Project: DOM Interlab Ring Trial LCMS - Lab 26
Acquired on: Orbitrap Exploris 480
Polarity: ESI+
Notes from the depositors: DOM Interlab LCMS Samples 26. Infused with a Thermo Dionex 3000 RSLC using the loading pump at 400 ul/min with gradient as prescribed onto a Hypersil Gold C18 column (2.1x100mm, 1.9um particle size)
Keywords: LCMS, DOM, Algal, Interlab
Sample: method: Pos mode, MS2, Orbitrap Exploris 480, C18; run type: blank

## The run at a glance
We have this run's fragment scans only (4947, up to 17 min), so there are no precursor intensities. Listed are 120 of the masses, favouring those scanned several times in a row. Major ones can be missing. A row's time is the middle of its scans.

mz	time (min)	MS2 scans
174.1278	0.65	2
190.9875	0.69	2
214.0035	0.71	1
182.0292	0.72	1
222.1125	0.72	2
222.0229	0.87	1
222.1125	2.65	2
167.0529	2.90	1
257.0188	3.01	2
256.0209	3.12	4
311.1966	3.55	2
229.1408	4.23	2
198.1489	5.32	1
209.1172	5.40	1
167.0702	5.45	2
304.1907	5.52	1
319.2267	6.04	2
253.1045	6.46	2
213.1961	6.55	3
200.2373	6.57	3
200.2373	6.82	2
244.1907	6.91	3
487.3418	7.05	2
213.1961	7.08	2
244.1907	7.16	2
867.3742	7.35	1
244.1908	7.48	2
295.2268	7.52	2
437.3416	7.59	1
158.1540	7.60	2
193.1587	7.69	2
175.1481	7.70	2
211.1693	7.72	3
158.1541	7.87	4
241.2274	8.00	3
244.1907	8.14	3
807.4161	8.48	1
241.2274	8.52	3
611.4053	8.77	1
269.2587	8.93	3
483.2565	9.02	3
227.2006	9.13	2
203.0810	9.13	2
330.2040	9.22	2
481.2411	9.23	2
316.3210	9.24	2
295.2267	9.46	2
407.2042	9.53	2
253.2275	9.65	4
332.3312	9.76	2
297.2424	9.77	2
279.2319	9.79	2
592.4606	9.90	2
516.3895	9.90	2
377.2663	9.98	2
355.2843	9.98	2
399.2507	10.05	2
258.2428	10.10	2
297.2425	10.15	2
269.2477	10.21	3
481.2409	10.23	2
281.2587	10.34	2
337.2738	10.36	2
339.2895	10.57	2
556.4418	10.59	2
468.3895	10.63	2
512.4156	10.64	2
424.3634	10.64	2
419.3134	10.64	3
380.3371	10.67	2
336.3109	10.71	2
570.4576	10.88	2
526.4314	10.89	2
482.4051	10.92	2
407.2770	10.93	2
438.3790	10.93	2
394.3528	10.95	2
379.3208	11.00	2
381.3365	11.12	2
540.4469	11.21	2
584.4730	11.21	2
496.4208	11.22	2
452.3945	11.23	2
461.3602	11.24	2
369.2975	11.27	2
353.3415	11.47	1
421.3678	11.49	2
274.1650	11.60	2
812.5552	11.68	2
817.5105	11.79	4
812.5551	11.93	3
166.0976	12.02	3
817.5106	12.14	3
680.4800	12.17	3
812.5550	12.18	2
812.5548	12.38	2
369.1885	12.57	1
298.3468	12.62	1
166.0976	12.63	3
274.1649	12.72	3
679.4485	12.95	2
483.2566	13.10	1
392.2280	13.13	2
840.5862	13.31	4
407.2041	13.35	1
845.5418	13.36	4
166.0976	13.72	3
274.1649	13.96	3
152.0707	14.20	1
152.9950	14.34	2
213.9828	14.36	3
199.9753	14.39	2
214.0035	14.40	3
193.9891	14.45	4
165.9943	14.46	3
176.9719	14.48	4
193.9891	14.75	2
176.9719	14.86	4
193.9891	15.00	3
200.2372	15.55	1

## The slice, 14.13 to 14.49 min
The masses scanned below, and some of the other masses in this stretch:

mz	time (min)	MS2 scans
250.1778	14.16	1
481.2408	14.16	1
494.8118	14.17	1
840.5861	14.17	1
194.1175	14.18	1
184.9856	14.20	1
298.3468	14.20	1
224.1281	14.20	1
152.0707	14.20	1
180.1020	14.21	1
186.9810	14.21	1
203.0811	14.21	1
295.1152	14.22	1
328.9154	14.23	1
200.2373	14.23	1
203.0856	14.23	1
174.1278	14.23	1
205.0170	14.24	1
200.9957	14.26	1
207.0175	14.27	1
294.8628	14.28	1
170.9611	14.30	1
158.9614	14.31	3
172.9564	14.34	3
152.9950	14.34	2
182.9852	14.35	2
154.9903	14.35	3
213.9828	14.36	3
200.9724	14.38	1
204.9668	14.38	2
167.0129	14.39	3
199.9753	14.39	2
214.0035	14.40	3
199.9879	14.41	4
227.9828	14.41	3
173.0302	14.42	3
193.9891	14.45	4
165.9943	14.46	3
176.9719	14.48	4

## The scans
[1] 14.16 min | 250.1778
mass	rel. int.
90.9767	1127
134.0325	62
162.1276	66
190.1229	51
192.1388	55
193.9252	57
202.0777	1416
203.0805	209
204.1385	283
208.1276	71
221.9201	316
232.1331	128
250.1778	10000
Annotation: The ion is C13H25NNaO2+. This ion alone may not settle the call.

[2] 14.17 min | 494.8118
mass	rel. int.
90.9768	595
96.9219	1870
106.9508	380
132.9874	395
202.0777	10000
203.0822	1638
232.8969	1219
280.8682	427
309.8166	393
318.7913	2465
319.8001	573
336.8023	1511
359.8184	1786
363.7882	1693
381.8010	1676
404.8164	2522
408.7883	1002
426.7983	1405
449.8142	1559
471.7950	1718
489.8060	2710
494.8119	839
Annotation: Reads as inorganic or metal-containing ion. (p = 0.80)

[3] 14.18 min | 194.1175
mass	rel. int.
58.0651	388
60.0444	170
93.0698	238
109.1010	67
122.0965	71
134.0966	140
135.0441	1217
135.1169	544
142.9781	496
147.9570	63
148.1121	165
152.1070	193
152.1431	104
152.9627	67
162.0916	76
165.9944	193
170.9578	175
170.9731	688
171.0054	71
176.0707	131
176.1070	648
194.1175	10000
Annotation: Fragments: 176.1070 C11H14NO+, 152.1070 C9H14NO+, 135.1169 C10H15+, 135.0441 C8H7O2+, 93.0698 C7H9+, 58.0651 C3H8N+. Likely formula C11H15NO2 ([M+H]+, ion C11H16NO2+). (p = 0.86)

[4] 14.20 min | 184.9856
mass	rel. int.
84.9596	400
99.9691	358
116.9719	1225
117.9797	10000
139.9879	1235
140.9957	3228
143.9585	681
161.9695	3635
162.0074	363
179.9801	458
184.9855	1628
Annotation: Reads as inorganic or metal-containing ion. (p = 0.80)

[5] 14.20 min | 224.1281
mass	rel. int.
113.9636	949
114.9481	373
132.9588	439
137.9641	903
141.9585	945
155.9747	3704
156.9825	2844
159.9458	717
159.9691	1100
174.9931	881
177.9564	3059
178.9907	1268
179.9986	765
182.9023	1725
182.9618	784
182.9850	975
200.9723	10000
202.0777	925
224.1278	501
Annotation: Tentative composition C12H18NO3+. This ion alone may not settle the call. Much of the strong signal is not assigned to this ion.

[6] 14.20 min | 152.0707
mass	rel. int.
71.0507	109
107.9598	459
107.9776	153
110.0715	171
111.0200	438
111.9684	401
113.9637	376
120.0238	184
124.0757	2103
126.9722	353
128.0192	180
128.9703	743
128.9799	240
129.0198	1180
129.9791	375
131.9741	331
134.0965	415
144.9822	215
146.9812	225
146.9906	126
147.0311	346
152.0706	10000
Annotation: Tentative composition C8H10NO2+.

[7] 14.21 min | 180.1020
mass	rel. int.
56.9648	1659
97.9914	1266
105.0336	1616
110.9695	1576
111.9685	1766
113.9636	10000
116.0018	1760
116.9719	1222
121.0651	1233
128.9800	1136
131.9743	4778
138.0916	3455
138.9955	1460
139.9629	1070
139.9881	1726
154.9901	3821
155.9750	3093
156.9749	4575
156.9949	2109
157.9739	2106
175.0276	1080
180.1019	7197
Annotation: Likely formula C10H13NO2 ([M+H]+, ion C10H14NO2+). Much of the strong signal is not assigned to this ion.

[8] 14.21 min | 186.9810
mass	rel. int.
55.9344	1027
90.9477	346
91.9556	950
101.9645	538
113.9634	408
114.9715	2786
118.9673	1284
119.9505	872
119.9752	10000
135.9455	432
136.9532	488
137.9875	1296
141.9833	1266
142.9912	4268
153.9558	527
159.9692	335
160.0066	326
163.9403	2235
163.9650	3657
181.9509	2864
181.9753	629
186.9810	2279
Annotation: Reads as inorganic or metal-containing ion. (p = 0.80)

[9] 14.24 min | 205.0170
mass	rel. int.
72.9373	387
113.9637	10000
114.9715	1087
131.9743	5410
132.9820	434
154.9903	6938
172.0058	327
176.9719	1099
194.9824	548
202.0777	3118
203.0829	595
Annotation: Likely iron adduct ion: FeC7H9N4+. (p = 0.83)

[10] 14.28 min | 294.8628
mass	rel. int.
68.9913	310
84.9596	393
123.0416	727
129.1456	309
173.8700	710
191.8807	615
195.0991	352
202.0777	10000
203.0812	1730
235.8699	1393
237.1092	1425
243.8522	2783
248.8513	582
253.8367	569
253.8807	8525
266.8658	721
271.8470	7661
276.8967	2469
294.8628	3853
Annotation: Reads as inorganic or metal-containing ion. (p = 0.80)

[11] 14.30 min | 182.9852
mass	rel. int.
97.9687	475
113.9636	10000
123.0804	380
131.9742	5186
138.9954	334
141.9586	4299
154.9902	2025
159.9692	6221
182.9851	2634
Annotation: Reads as inorganic or metal-containing ion. (p = 0.80)

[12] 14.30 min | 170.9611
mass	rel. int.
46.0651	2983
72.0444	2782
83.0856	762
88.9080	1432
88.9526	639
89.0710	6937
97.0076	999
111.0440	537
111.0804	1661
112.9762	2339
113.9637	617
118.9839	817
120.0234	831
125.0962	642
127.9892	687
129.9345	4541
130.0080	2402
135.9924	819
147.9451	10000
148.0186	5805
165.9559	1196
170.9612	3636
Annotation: No confident match or formula.

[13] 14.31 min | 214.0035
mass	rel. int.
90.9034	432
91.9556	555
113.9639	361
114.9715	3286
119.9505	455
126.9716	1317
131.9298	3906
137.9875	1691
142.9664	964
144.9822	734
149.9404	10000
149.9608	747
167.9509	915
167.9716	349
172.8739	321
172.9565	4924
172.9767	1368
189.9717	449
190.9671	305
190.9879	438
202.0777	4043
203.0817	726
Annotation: Reads as inorganic or metal-containing ion. (p = 0.80)

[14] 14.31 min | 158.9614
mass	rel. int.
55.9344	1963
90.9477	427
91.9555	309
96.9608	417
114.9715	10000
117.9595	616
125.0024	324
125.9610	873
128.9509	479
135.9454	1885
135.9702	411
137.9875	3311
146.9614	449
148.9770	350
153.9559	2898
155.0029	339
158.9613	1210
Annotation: Reads as salt cluster ion. (p = 0.80)

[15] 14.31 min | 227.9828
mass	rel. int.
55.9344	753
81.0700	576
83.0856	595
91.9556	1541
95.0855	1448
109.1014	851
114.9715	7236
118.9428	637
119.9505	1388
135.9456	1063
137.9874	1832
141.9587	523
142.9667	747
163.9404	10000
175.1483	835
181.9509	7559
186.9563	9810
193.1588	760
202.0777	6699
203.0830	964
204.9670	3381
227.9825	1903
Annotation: Reads as inorganic or metal-containing ion. (p = 0.65)

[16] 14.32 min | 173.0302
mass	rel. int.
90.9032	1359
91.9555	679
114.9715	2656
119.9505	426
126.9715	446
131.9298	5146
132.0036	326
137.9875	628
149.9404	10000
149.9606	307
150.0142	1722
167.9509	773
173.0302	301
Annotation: Reads as inorganic or metal-containing ion. (p = 0.80)

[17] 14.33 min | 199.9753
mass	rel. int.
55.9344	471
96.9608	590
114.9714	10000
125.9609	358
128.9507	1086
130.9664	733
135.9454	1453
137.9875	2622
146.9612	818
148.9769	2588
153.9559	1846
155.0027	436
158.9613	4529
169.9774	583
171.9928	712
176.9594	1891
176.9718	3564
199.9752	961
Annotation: Reads as inorganic or metal-containing ion. (p = 0.80)

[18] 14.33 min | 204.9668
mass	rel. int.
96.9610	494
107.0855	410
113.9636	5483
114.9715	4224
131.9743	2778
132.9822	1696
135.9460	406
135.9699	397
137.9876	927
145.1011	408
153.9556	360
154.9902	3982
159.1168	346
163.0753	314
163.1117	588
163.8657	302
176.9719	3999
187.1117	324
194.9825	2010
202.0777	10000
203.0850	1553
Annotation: Precursor loses CO to 176.9719.

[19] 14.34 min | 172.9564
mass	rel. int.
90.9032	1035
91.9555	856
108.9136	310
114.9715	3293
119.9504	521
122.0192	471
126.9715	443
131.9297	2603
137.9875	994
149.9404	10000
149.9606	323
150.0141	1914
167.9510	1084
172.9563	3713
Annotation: Reads as inorganic or metal-containing ion. (p = 0.80)

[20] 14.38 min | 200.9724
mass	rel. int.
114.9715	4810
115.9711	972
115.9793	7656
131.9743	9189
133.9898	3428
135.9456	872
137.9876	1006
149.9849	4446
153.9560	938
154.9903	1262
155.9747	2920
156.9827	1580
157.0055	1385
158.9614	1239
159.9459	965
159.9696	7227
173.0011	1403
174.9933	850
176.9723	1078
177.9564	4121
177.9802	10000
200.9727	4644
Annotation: Reads as inorganic or metal-containing ion. (p = 0.80)

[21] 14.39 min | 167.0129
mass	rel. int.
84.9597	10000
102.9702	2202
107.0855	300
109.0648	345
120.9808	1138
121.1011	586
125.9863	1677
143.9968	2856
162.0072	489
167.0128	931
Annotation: Reads as inorganic or metal-containing ion. (p = 0.80)

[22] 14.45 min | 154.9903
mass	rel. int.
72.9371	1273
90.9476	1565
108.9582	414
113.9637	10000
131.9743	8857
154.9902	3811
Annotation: Reads as inorganic or metal-containing ion. (p = 0.80)

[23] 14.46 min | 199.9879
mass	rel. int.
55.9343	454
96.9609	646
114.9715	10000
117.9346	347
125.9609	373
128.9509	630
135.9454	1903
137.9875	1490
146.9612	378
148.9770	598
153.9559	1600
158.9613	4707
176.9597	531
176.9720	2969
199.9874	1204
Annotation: Reads as inorganic or metal-containing ion. (p = 0.80)

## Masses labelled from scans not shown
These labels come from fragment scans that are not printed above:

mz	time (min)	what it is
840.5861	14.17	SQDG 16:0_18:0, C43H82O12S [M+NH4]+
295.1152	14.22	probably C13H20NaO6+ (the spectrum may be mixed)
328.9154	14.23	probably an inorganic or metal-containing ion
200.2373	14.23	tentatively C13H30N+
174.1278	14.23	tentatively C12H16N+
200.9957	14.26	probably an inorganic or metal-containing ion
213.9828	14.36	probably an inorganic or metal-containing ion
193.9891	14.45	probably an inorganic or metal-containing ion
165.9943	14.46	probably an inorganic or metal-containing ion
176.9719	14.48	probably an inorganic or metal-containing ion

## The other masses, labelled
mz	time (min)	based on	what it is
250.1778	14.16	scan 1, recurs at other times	probably C13H25NNaO2+ (perhaps background, or a peak's tail)
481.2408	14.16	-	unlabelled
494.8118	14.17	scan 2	probably an inorganic or metal-containing ion
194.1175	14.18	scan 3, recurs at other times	probably C11H15NO2 [M+H]+ (perhaps background, or a peak's tail)
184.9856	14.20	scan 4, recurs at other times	probably an inorganic or metal-containing ion (perhaps background, or a peak's tail)
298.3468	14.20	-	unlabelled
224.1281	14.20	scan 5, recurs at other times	tentatively C12H18NO3+ (the spectrum may be mixed) (perhaps background, or a peak's tail)
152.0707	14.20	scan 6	tentatively C8H10NO2+
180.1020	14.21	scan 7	probably C10H13NO2 [M+H]+ (the spectrum may be mixed)
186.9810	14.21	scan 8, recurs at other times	probably an inorganic or metal-containing ion (perhaps background, or a peak's tail)
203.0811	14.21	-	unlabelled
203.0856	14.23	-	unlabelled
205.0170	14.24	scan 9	probably an iron adduct ion
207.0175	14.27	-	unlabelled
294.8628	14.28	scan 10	probably an inorganic or metal-containing ion
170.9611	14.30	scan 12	unlabelled
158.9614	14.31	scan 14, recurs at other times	probably a salt cluster ion (perhaps background, or a peak's tail)
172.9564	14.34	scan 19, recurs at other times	probably an inorganic or metal-containing ion (perhaps background, or a peak's tail)
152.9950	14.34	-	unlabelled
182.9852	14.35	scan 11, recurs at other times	probably an inorganic or metal-containing ion (perhaps background, or a peak's tail)
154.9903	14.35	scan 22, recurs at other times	probably an inorganic or metal-containing ion (perhaps background, or a peak's tail)
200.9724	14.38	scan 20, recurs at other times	probably an inorganic or metal-containing ion (perhaps background, or a peak's tail)
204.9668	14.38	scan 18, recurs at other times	unlabelled (perhaps background, or a peak's tail)
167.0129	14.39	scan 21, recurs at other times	probably an inorganic or metal-containing ion (perhaps background, or a peak's tail)
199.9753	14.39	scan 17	probably an inorganic or metal-containing ion
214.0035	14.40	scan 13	probably an inorganic or metal-containing ion
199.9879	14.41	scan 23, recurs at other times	probably an inorganic or metal-containing ion (perhaps background, or a peak's tail)
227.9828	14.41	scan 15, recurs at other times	probably an inorganic or metal-containing ion (perhaps background, or a peak's tail)
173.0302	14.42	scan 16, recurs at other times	probably an inorganic or metal-containing ion (perhaps background, or a peak's tail)